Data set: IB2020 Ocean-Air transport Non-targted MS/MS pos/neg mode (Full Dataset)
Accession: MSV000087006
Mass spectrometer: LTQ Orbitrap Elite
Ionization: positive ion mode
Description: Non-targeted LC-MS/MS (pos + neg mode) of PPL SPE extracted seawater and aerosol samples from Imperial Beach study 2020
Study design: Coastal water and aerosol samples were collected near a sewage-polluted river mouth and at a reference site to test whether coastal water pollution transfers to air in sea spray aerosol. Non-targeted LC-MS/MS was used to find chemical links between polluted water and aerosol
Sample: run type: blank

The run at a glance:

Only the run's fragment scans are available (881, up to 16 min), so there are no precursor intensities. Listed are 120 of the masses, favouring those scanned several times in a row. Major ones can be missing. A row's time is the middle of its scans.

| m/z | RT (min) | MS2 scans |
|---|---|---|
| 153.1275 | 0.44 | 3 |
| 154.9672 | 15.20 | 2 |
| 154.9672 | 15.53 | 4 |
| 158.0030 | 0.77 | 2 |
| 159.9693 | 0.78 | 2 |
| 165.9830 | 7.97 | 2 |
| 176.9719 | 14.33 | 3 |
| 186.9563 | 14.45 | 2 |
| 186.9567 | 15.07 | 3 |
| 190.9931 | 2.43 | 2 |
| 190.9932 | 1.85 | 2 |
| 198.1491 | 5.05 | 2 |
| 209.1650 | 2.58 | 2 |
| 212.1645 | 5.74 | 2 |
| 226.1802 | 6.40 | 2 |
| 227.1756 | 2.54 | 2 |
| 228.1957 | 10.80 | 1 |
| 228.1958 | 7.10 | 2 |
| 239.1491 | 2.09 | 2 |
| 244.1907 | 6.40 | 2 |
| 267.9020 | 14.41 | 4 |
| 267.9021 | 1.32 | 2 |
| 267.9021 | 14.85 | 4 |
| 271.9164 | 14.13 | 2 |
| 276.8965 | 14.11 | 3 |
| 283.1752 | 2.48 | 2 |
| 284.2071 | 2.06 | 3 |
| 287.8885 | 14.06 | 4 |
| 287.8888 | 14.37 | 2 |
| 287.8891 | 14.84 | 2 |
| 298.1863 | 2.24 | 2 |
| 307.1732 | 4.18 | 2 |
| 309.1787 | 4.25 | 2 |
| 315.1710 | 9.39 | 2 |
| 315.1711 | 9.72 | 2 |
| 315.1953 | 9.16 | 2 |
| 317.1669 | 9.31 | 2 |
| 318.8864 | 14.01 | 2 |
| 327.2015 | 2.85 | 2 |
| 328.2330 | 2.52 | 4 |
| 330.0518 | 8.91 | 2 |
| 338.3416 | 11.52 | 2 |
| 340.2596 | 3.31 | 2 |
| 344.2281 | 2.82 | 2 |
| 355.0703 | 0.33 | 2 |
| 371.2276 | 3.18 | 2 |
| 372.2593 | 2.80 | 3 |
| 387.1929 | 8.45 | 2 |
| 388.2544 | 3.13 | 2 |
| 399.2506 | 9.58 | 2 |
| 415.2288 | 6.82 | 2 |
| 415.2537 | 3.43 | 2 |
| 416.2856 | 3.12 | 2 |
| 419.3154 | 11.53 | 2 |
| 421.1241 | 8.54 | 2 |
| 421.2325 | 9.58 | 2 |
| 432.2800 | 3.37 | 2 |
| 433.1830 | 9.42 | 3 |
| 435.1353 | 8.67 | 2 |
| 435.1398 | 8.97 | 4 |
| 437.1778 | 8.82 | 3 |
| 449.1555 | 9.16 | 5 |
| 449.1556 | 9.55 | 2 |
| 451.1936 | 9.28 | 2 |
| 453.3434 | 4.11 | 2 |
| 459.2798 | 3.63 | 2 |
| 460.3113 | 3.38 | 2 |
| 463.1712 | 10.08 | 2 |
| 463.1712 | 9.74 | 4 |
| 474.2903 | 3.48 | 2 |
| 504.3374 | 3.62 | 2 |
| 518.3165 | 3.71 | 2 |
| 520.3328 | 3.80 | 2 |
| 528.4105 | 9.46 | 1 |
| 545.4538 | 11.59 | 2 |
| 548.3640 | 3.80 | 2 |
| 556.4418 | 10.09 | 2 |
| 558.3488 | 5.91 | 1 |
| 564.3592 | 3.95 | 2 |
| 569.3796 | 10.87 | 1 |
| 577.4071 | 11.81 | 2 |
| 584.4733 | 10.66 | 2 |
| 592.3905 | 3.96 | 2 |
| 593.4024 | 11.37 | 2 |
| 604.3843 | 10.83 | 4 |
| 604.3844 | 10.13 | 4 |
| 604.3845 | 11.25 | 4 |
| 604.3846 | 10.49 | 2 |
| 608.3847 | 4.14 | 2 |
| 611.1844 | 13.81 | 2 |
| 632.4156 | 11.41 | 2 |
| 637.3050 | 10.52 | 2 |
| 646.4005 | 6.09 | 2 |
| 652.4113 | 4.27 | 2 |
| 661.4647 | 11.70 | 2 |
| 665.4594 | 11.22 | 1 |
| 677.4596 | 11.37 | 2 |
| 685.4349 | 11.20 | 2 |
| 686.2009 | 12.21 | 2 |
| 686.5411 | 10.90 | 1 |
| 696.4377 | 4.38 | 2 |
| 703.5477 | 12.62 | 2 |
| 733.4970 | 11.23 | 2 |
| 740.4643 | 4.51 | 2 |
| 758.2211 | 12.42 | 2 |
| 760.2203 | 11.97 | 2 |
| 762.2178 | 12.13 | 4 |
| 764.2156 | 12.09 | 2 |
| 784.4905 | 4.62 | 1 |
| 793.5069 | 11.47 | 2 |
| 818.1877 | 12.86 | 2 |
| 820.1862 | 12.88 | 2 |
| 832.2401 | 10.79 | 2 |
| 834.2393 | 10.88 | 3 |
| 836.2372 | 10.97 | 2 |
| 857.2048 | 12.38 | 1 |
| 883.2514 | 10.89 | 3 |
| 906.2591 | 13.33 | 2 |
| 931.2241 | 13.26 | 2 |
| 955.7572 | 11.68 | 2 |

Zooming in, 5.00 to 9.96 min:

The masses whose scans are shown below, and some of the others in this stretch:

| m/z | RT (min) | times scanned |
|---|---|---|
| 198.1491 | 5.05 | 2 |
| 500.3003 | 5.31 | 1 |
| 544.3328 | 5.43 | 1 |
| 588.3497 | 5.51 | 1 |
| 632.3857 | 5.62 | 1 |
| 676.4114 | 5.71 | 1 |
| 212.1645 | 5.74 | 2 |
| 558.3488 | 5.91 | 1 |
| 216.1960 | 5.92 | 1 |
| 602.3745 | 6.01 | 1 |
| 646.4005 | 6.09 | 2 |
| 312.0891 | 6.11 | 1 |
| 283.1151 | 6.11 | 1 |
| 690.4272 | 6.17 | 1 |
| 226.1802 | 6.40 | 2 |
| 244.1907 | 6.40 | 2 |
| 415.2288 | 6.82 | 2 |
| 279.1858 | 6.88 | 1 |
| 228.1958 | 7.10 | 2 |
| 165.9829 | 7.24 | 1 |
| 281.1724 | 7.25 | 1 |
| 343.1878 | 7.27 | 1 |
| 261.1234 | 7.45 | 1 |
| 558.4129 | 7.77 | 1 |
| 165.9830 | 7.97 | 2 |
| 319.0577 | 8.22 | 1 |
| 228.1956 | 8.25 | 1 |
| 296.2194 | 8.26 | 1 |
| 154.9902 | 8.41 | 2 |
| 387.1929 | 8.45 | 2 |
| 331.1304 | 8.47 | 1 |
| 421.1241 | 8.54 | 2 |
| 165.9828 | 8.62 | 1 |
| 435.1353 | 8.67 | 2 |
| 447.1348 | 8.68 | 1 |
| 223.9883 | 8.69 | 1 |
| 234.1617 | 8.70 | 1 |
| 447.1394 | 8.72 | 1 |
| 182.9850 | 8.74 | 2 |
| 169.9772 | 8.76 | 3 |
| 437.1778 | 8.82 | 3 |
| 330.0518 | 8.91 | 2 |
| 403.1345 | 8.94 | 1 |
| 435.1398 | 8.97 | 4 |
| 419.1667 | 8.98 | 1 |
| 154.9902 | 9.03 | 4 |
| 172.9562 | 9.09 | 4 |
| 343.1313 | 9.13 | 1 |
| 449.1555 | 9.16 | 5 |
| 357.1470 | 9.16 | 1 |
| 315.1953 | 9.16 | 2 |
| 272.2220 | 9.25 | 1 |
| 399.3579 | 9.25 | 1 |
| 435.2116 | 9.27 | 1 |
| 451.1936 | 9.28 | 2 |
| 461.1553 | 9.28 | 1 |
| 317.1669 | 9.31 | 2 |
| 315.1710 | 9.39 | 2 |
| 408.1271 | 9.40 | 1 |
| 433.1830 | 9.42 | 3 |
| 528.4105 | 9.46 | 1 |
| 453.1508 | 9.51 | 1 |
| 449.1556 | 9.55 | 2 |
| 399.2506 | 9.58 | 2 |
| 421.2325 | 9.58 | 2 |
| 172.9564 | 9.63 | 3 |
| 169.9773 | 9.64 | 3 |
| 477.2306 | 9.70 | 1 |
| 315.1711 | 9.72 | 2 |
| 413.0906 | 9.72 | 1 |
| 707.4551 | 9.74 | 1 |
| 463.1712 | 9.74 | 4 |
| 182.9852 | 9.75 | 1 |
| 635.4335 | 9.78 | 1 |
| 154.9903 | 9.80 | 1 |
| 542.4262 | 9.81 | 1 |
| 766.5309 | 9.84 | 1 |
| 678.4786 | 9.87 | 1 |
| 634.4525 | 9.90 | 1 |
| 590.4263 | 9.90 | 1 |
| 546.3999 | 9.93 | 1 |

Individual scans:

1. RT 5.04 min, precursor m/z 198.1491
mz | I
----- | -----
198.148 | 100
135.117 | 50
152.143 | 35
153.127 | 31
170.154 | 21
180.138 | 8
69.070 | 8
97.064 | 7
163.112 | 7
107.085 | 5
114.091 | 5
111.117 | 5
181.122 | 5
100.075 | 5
Composition C11H20NO2+; not identified further. (p = 1.00).
Peak assignments:
- 198.148 precursor
- 181.122 C11H17O2+ loss of NH3
- 180.138 C11H18NO+ loss of H2O
- 170.154 C10H20NO+ loss of CO
- 163.112 C11H15O+ loss of H2O + NH3
- 153.127 C10H17O+ loss of CH3NO
- 152.143 C10H18N+ loss of CH2O2
- 135.117 C10H15+ loss of CH5NO2
- 114.091 C6H12NO+ loss of C5H8O
- 111.117 C8H15+ loss of C3H5NO2
- 107.085 C8H11+ loss of C3H9NO2
- 100.075 C5H10NO+ loss of C6H10O
- 97.064 C6H9O+ loss of C5H11NO
- 69.070 C5H9+ loss of C6H11NO2

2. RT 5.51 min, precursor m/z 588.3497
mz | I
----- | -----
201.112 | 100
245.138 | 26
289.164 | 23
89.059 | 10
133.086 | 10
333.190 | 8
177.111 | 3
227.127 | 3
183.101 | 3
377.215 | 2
Tentative formulas, best first: C28H50N3O10+, score 0.12.

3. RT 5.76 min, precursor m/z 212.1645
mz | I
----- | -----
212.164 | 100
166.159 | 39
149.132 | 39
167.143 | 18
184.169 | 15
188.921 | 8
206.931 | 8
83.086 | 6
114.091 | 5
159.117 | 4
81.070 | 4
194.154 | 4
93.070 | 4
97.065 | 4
Composition C12H22NO2+; not identified further. (p = 1.00).
Peak assignments:
- 212.164 precursor
- 194.154 C12H20NO+ loss of H2O
- 184.169 C11H22NO+ loss of CO
- 167.143 C11H19O+ loss of CH3NO
- 166.159 C11H20N+ loss of CH2O2
- 159.117 C12H15+ loss of 2 H2O + NH3
- 149.132 C11H17+ loss of CH5NO2
- 114.091 C6H12NO+ loss of C6H10O
- 97.065 C6H9O+ loss of C6H13NO
- 93.070 C7H9+ loss of C5H13NO2
- 83.086 C6H11+ loss of C6H11NO2
- 81.070 C6H9+ loss of C6H13NO2

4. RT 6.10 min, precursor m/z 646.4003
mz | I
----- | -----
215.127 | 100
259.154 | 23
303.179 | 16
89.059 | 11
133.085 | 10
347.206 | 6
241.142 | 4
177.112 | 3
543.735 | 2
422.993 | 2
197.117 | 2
C29H60NO14+; most likely C29H56O14 as [M+NH4]+. No structure assigned. (p = 0.97).
Peak assignments:
- 347.206 C17H31O7+
- 303.179 C15H27O6+
- 259.154 C13H23O5+
- 215.127 C11H19O4+
- 133.085 C6H13O3+
- 89.059 C4H9O2+
Ranked candidates for C29H56O14 [M+NH4]+:
- O=C(O)CCCCCCCC(=O)OCCOCCOCCOCCOCCOCCOCCOCCOCCOCCO (in silico) (0.16)
- not listed (0.84)

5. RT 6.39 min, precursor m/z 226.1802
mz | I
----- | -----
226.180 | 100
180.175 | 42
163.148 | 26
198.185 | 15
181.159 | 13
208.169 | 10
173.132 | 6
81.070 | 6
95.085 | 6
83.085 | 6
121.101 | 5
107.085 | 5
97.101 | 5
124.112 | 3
Composition C13H24NO2+; not identified further. (p = 0.99).
Peak assignments:
- 226.180 precursor
- 208.169 C13H22NO+ loss of H2O
- 198.185 C12H24NO+ loss of CO
- 181.159 C12H21O+ loss of CH3NO
- 180.175 C12H22N+ loss of CH2O2
- 173.132 C13H17+ loss of 2 H2O + NH3
- 163.148 C12H19+ loss of CH5NO2
- 124.112 C8H14N+ loss of C5H10O2
- 121.101 C9H13+ loss of C4H11NO2
- 107.085 C8H11+ loss of C5H13NO2
- 97.101 C7H13+ loss of C6H11NO2
- 95.085 C7H11+ loss of C6H13NO2
- 83.085 C6H11+ loss of C7H13NO2
- 81.070 C6H9+ loss of C7H15NO2

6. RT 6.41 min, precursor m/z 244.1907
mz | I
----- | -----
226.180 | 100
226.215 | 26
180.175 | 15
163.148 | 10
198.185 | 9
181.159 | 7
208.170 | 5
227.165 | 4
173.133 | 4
C13H26NO3+; most likely C13H25NO3 as [M+H]+. No structure assigned. (p = 0.98).
Peak assignments:
- 226.180 C13H24NO2+ loss of H2O
- 198.185 C12H24NO+ loss of CH2O2
- 181.159 C12H21O+ loss of CH5NO2
- 180.175 C12H22N+ loss of CH2O2 + H2O
- 163.148 C12H19+
Ranked candidates for C13H25NO3 [M+H]+:
- 13-amino-13-oxotridecanoic acid, NC(=O)CCCCCCCCCCCC(=O)O (in silico) (0.08)
- N-Undecanoylglycine, CCCCCCCCCCC(=O)NCC(=O)O (0.05)
- NCCCC(=O)CCCCCCCCC(=O)O (in silico) (0.04)
- not listed (0.83)

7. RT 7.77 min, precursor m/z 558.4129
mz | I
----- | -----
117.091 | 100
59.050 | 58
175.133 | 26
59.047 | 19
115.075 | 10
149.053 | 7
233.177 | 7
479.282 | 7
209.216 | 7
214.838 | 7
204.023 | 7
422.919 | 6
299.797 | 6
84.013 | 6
Not annotated.

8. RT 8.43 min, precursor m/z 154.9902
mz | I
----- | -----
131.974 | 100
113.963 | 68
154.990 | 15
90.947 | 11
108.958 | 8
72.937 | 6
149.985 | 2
Likely inorganic or metal-containing ion. (p = 0.80)

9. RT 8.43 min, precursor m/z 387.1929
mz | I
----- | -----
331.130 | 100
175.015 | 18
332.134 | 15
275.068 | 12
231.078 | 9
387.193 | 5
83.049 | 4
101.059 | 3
Tentative composition C21H32KO4+. This ion alone may not settle the call. (p = 0.55).
Peak assignments:
- 387.193 precursor
- 331.130 C17H24KO4+ loss of C4H8
- 275.068 C13H16KO4+ loss of C8H16
- 231.078 C12H16KO2+ loss of C9H16O2
- 175.015 C8H8KO2+
- 83.049 C5H7O+

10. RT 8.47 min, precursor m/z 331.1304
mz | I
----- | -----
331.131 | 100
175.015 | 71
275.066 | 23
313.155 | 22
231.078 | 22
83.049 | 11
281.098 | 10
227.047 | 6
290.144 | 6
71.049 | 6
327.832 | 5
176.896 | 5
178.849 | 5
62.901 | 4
Tentative composition C15H24O6P+. (p = 0.50).
Peak assignments:
- 331.131 precursor
- 231.078 C10H16O4P+ loss of C5H8O2
- 227.047 C10H12O4P+ loss of C5H12O2
- 175.015 C6H8O4P+ loss of C9H16O2
- 83.049 C5H7O+
- 71.049 C4H7O+
Ranked candidates for C15H23O6P [M+H]+:
- CCCCOP(=O)(OCC1(CO)COC1)Oc1ccccc1 (in silico) (0.15)
- not listed (0.85)

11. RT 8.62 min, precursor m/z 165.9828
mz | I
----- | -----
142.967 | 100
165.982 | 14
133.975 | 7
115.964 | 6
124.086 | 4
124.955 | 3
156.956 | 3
Likely inorganic or metal-containing ion. (p = 0.80)

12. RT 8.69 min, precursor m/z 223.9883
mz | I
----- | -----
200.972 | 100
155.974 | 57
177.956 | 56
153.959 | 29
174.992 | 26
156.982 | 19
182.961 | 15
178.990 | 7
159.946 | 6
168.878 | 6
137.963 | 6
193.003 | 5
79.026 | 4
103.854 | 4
Likely inorganic or metal-containing ion. (p = 0.80)

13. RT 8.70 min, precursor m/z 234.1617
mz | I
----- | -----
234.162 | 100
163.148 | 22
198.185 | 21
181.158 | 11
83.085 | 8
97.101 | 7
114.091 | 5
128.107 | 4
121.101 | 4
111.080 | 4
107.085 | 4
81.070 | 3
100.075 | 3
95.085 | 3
Tentative composition C12H25ClNO+. (p = 0.79).
Peak assignments:
- 234.162 precursor
- 198.185 C12H24NO+ loss of HCl
- 128.107 C7H14NO+ loss of C5H11Cl
- 121.101 C9H13+
- 114.091 C6H12NO+ loss of C6H13Cl
- 111.080 C7H11O+
- 107.085 C8H11+
- 100.075 C5H10NO+ loss of C7H15Cl
- 97.101 C7H13+ loss of C5H12ClNO
- 95.085 C7H11+
- 83.085 C6H11+ loss of C6H14ClNO
- 81.070 C6H9+

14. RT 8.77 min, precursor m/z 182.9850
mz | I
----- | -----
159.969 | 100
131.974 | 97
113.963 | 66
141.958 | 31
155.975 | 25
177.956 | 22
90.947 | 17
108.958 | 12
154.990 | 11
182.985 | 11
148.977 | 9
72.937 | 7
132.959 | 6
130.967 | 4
Likely inorganic or metal-containing ion. (p = 0.80)

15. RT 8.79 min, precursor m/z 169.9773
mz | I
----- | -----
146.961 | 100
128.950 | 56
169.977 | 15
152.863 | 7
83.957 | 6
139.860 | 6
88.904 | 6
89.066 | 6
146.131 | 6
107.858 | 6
Likely inorganic or metal-containing ion. (p = 0.65)

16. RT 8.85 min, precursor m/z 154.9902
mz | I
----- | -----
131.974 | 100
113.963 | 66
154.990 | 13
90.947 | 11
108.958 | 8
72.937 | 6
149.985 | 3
Likely inorganic or metal-containing ion. (p = 0.80)

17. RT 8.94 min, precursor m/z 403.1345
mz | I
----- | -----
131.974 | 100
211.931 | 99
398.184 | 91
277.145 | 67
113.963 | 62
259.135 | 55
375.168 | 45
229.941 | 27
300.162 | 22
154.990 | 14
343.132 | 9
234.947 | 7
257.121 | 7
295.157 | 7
Reads as iron adduct ion (FeC16H31N2O4S+). (p = 0.68)

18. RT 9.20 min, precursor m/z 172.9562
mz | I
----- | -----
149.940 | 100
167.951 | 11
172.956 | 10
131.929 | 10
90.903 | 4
Likely inorganic or metal-containing ion. (p = 0.80)

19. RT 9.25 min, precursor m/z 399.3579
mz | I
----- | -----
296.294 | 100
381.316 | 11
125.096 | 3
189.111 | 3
C23H47N2O3+; most likely C23H46N2O3 as [M+H]+. No structure assigned. This scan alone may not settle the call. (p = 0.83).
Peak assignments:
- 296.294 C19H38NO+ loss of C4H9NO2
Ranked candidates for C23H46N2O3 [M+H]+:
- pendecamaine, CCCCCCCCCCCCCCCC(=O)NCCC[N+](C)(C)CC(=O)[O-] (0.32)
- not listed (0.68)

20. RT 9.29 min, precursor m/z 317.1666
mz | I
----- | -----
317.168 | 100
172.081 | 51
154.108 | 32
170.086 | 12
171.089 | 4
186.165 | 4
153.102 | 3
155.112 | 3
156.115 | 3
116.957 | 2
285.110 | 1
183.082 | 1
No annotation.

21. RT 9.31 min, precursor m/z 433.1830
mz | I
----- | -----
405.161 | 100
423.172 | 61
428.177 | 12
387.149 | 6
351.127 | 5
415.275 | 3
Tentative composition C21H30NaO8+. This scan alone may not settle the call. Much of the strong signal is not assigned to this ion.

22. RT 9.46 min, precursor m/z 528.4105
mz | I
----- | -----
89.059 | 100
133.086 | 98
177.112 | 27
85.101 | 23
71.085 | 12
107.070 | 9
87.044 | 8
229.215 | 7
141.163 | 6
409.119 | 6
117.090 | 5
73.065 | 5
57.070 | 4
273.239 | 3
Tentatively CCCCCCCCCCOCCOCCOCCOCCOCCOCCOCCOCCO or a related isomer (C26H54O9, [M+NH4]+). (p = 0.69). Class: Organooxygen compounds.
Peak assignments:
- 229.215 C14H29O2+
- 177.112 C8H17O4+
- 141.163 C10H21+
- 133.086 C6H13O3+
- 117.090 C6H13O2+
- 107.070 C4H11O3+
- 89.059 C4H9O2+
- 87.044 C4H7O2+
- 85.101 C6H13+
- 73.065 C4H9O+
- 71.085 C5H11+

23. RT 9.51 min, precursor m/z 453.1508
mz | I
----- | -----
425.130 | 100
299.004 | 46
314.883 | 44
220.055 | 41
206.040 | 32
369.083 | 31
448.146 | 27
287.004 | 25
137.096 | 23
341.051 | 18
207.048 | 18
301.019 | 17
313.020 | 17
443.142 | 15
Reads as calcium adduct ion (CaC17H30N2O8Na+). (p = 0.63)

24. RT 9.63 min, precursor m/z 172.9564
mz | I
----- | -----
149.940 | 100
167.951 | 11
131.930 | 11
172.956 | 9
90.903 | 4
Likely inorganic or metal-containing ion. (p = 0.80)

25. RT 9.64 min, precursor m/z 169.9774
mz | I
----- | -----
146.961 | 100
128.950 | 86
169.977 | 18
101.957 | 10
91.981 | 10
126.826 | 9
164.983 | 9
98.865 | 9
Likely inorganic or metal-containing ion. This scan alone may not settle the call. (p = 0.78)

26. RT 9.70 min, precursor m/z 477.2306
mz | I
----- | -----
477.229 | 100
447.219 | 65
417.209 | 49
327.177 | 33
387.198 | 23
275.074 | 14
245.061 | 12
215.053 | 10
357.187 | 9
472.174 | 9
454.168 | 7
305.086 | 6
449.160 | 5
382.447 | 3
Tentative composition C20H38NaO11+. (p = 0.66).
Peak assignments:
- 477.229 precursor
- 447.219 C19H36NaO10+ loss of CH2O
- 417.209 C18H34NaO9+ loss of C2H4O2
- 387.198 C17H32NaO8+ loss of C3H6O3
- 357.187 C16H30NaO7+ loss of C4H8O4
- 327.177 C15H28NaO6+ loss of C5H10O5
- 275.074 C9H16NaO8+
- 215.053 C7H12NaO6+

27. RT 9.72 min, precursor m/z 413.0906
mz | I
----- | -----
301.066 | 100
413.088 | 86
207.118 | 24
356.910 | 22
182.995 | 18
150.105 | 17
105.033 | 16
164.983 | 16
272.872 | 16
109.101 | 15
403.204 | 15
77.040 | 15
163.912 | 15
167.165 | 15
Tentative formulas, best first: C20H18FN4OS2+, score 0.77. If right, neutral C20H17FN4OS2, [M+H]+. If C20H18FN4OS2+: peaks explained: 164.983 C5H6FOS2+, 109.101 C8H13+, 105.033 C7H5O+, 77.040 C3H6FO+.

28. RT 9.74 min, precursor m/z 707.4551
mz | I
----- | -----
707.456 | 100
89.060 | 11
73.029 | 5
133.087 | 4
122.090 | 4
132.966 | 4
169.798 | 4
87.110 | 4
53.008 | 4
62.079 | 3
Composition C34H68NaO13+; not identified further. This ion alone may not settle the call.

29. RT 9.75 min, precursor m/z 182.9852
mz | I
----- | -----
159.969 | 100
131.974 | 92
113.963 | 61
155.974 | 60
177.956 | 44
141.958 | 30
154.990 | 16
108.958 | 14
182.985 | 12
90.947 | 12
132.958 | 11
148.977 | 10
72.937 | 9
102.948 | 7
Likely inorganic or metal-containing ion. (p = 0.80)

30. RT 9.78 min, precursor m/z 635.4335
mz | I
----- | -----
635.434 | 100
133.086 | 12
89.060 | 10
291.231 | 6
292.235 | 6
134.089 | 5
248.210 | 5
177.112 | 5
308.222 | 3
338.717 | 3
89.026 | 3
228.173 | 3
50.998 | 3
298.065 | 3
Tentative composition C31H64NaO11+. This ion alone may not settle the call.

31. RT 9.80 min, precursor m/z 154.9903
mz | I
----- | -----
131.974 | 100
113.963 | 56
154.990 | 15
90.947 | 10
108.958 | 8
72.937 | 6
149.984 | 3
Likely inorganic or metal-containing ion. (p = 0.80)

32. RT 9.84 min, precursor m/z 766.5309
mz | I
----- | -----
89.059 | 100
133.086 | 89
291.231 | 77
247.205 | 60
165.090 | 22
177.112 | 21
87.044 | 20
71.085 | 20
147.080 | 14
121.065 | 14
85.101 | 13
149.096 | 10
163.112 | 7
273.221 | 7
Tentatively CCCCCCCCCc1ccc(OCCOCCOCCOCCOCCOCCOCCOCCOCCOCCOCCOCCO)cc1 or a related isomer (C39H72O13, [M+NH4]+). (p = 0.52).
Peak assignments:
- 291.231 C19H31O2+
- 273.221 C19H29O+
- 247.205 C17H27O+
- 177.112 C8H17O4+
- 165.090 C10H13O2+
- 163.112 C11H15O+
- 149.096 C10H13O+
- 147.080 C10H11O+
- 133.086 C6H13O3+
- 121.065 C8H9O+
- 89.059 C4H9O2+
- 87.044 C4H7O2+
- 85.101 C6H13+
- 71.085 C5H11+
Ranked candidates for C39H72O13 [M+NH4]+:
- CCCCCCCCCc1ccc(OCCOCCOCCOCCOCCOCCOCCOCCOCCOCCOCCOCCO)cc1 (0.33)
- CCCCCCC(C)(C)c1ccc(OCCOCCOCCOCCOCCOCCOCCOCCOCCOCCOCCOCCO)cc1 (0.04)
- not listed (0.63)

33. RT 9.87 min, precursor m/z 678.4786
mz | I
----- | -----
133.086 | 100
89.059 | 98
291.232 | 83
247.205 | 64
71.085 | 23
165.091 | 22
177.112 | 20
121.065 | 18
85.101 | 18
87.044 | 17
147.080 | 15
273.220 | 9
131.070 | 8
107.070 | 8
Tentatively CCCCCCCCCc1ccc(OCCOCCOCCOCCOCCOCCOCCOCCOCCOCCO)cc1 or a related isomer (C35H64O11, [M+NH4]+). (p = 0.52).
Peak assignments:
- 291.232 C19H31O2+
- 273.220 C19H29O+
- 247.205 C17H27O+
- 177.112 C8H17O4+
- 165.091 C10H13O2+
- 147.080 C10H11O+
- 133.086 C6H13O3+
- 131.070 C6H11O3+
- 121.065 C8H9O+
- 107.070 C4H11O3+
- 89.059 C4H9O2+
- 87.044 C4H7O2+
- 85.101 C6H13+
- 71.085 C5H11+
Ranked candidates for C35H64O11 [M+NH4]+:
- CCCCCCCCCc1ccc(OCCOCCOCCOCCOCCOCCOCCOCCOCCOCCO)cc1 (0.18)
- CCCCCCC(C)(C)c1ccc(OCCOCCOCCOCCOCCOCCOCCOCCOCCOCCO)cc1 (0.14)
- CC(C)CC(C)CC(C)c1ccc(OCCOCCOCCOCCOCCOCCOCCOCCOCCOCCO)cc1 (0.06)
- not listed (0.62)

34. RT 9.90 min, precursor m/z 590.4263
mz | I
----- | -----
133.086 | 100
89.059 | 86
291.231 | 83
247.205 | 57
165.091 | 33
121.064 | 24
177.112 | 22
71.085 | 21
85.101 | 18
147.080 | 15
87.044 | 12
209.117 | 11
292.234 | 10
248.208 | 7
Tentatively CCCCCCCCCc1ccc(OCCOCCOCCOCCOCCOCCOCCOCCO)cc1 or a related isomer (C31H56O9, [M+NH4]+). (p = 0.52).
Peak assignments:
- 291.231 C19H31O2+
- 247.205 C17H27O+
- 209.117 C12H17O3+
- 165.091 C10H13O2+
- 147.080 C10H11O+
- 121.064 C8H9O+
- 87.044 C4H7O2+
- 85.101 C6H13+
- 71.085 C5H11+
Ranked candidates for C31H56O9 [M+NH4]+:
- CCCCCCCCCc1ccc(OCCOCCOCCOCCOCCOCCOCCOCCO)cc1 (0.30)
- CCCCCCC(C)(C)c1ccc(OCCOCCOCCOCCOCCOCCOCCOCCO)cc1 (0.20)
- not listed (0.50)

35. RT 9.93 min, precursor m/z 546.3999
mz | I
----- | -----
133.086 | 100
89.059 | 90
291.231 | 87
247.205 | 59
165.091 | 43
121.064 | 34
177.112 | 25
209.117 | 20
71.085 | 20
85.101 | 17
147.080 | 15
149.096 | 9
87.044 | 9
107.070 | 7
Tentatively CCCCCCCCCc1ccc(OCCOCCOCCOCCOCCOCCOCCO)cc1 or a related isomer (C29H52O8, [M+NH4]+). (p = 0.52). Class: Benzene and substituted derivatives.
Peak assignments:
- 291.231 C19H31O2+
- 247.205 C17H27O+
- 209.117 C12H17O3+
- 165.091 C10H13O2+
- 149.096 C10H13O+
- 147.080 C10H11O+
- 121.064 C8H9O+
- 107.070 C4H11O3+
- 87.044 C4H7O2+
- 85.101 C6H13+
- 71.085 C5H11+
Ranked candidates for C29H52O8 [M+NH4]+:
- CCCCCCCCCc1ccc(OCCOCCOCCOCCOCCOCCOCCO)cc1 (0.22)
- CCCCCCC(C)(C)c1ccc(OCCOCCOCCOCCOCCOCCOCCO)cc1 (0.18)
- not listed (0.60)

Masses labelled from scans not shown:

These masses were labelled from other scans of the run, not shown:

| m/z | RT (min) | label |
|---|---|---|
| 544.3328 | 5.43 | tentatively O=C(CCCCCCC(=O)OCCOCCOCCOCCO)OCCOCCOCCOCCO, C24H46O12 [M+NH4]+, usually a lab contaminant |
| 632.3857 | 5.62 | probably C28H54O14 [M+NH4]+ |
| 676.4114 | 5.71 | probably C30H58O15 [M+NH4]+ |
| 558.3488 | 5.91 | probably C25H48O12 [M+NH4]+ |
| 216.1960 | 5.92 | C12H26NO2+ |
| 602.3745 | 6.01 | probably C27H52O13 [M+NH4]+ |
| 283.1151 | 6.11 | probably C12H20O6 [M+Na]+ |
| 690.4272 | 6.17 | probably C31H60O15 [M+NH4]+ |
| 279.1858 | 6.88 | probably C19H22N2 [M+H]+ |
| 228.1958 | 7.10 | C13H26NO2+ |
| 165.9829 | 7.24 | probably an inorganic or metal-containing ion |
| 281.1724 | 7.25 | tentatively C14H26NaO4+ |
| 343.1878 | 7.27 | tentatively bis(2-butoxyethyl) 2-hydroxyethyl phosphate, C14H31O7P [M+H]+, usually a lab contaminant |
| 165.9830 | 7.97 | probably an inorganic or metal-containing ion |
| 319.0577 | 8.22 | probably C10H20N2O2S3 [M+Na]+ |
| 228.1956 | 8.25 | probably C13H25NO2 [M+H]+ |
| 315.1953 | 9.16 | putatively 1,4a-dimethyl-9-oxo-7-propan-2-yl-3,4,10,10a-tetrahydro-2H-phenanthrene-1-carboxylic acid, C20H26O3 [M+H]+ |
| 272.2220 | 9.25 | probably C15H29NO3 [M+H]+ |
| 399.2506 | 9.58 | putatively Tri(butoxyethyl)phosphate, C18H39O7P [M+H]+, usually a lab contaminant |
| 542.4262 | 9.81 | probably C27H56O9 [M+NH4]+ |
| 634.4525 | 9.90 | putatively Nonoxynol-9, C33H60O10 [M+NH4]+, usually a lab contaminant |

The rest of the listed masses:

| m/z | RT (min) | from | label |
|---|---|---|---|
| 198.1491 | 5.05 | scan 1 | C11H20NO2+ |
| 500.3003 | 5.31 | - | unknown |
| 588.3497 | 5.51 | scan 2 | unknown |
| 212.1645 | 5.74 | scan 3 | C12H22NO2+ |
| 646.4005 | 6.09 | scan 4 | probably C29H56O14 [M+NH4]+ |
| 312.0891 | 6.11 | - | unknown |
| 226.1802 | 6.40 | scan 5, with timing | probably [M+H-H2O]+ of the molecule that gives 244.1907 (C13H25NO3) |
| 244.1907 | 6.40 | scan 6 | probably C13H25NO3 [M+H]+ |
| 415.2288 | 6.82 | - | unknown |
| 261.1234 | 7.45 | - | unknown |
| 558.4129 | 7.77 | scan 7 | unknown |
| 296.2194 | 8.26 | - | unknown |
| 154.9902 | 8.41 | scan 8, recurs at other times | probably an inorganic or metal-containing ion (perhaps background, or a peak's tail) |
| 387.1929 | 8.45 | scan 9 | tentatively C21H32KO4+ |
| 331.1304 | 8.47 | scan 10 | tentatively C15H24O6P+ |
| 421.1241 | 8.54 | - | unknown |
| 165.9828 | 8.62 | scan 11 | probably an inorganic or metal-containing ion |
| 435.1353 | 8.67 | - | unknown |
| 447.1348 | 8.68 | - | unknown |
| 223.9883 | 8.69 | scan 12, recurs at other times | probably an inorganic or metal-containing ion (perhaps background, or a peak's tail) |
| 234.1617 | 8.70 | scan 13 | tentatively C12H25ClNO+ |
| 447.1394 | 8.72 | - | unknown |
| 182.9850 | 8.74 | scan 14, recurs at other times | probably an inorganic or metal-containing ion (perhaps background, or a peak's tail) |
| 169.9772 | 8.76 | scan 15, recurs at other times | probably an inorganic or metal-containing ion (perhaps background, or a peak's tail) |
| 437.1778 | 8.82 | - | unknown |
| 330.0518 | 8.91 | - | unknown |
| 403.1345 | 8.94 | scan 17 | probably an iron adduct ion |
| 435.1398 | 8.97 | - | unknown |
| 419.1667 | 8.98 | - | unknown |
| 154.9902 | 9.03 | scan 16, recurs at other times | probably an inorganic or metal-containing ion (perhaps background, or a peak's tail) |
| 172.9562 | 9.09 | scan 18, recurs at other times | probably an inorganic or metal-containing ion (perhaps background, or a peak's tail) |
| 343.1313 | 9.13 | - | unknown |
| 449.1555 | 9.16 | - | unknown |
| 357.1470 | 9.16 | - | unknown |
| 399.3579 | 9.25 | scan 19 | probably C23H46N2O3 [M+H]+ |
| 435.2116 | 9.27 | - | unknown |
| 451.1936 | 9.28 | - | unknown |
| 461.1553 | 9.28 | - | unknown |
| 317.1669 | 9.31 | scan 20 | unknown |
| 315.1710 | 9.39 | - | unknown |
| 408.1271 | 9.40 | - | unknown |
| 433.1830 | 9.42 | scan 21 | tentatively C21H30NaO8+ (the spectrum may be mixed) |
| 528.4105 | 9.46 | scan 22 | tentatively CCCCCCCCCCOCCOCCOCCOCCOCCOCCOCCOCCO or an isomer, C26H54O9 [M+NH4]+, usually a lab contaminant |
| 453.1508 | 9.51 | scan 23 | probably a calcium adduct ion |
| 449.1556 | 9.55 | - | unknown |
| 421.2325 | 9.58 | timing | probably [M+Na]+ of the molecule that gives 399.2506 (putatively Tri(butoxyethyl)phosphate), usually a lab contaminant |
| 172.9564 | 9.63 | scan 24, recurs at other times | probably an inorganic or metal-containing ion (perhaps background, or a peak's tail) |
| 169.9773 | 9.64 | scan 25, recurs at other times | probably an inorganic or metal-containing ion (perhaps background, or a peak's tail) |
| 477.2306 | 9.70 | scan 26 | tentatively C20H38NaO11+ |
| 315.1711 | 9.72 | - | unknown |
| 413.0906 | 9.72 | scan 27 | unknown |
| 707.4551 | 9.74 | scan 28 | probably C34H68NaO13+ |
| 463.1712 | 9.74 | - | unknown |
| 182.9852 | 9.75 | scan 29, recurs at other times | probably an inorganic or metal-containing ion (perhaps background, or a peak's tail) |
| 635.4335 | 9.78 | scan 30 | tentatively C31H64NaO11+ |
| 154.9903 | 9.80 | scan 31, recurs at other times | probably an inorganic or metal-containing ion (perhaps background, or a peak's tail) |
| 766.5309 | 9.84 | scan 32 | tentatively CCCCCCCCCc1ccc(OCCOCCOCCOCCOCCOCCOCCOCCOCCOCCOCCOCCO)cc1 or an isomer, C39H72O13 [M+NH4]+, usually a lab contaminant |
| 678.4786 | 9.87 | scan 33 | tentatively CCCCCCCCCc1ccc(OCCOCCOCCOCCOCCOCCOCCOCCOCCOCCO)cc1 or an isomer, C35H64O11 [M+NH4]+, usually a lab contaminant |
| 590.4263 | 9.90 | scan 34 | tentatively CCCCCCCCCc1ccc(OCCOCCOCCOCCOCCOCCOCCOCCO)cc1 or an isomer, C31H56O9 [M+NH4]+, usually a lab contaminant |
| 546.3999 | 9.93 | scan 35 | tentatively CCCCCCCCCc1ccc(OCCOCCOCCOCCOCCOCCOCCO)cc1 or an isomer, C29H52O8 [M+NH4]+, usually a lab contaminant |

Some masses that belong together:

- At 6.40 min, 2 masses probably come from one molecule, C13H25NO3: 244.1907 [M+H]+ and 226.1802 [M+H-H2O]+.
- At 9.58 min, 2 masses probably come from one molecule, putatively Tri(butoxyethyl)phosphate (C18H39O7P), usually a lab contaminant: 399.2506 [M+H]+ and 421.2325 [M+Na]+.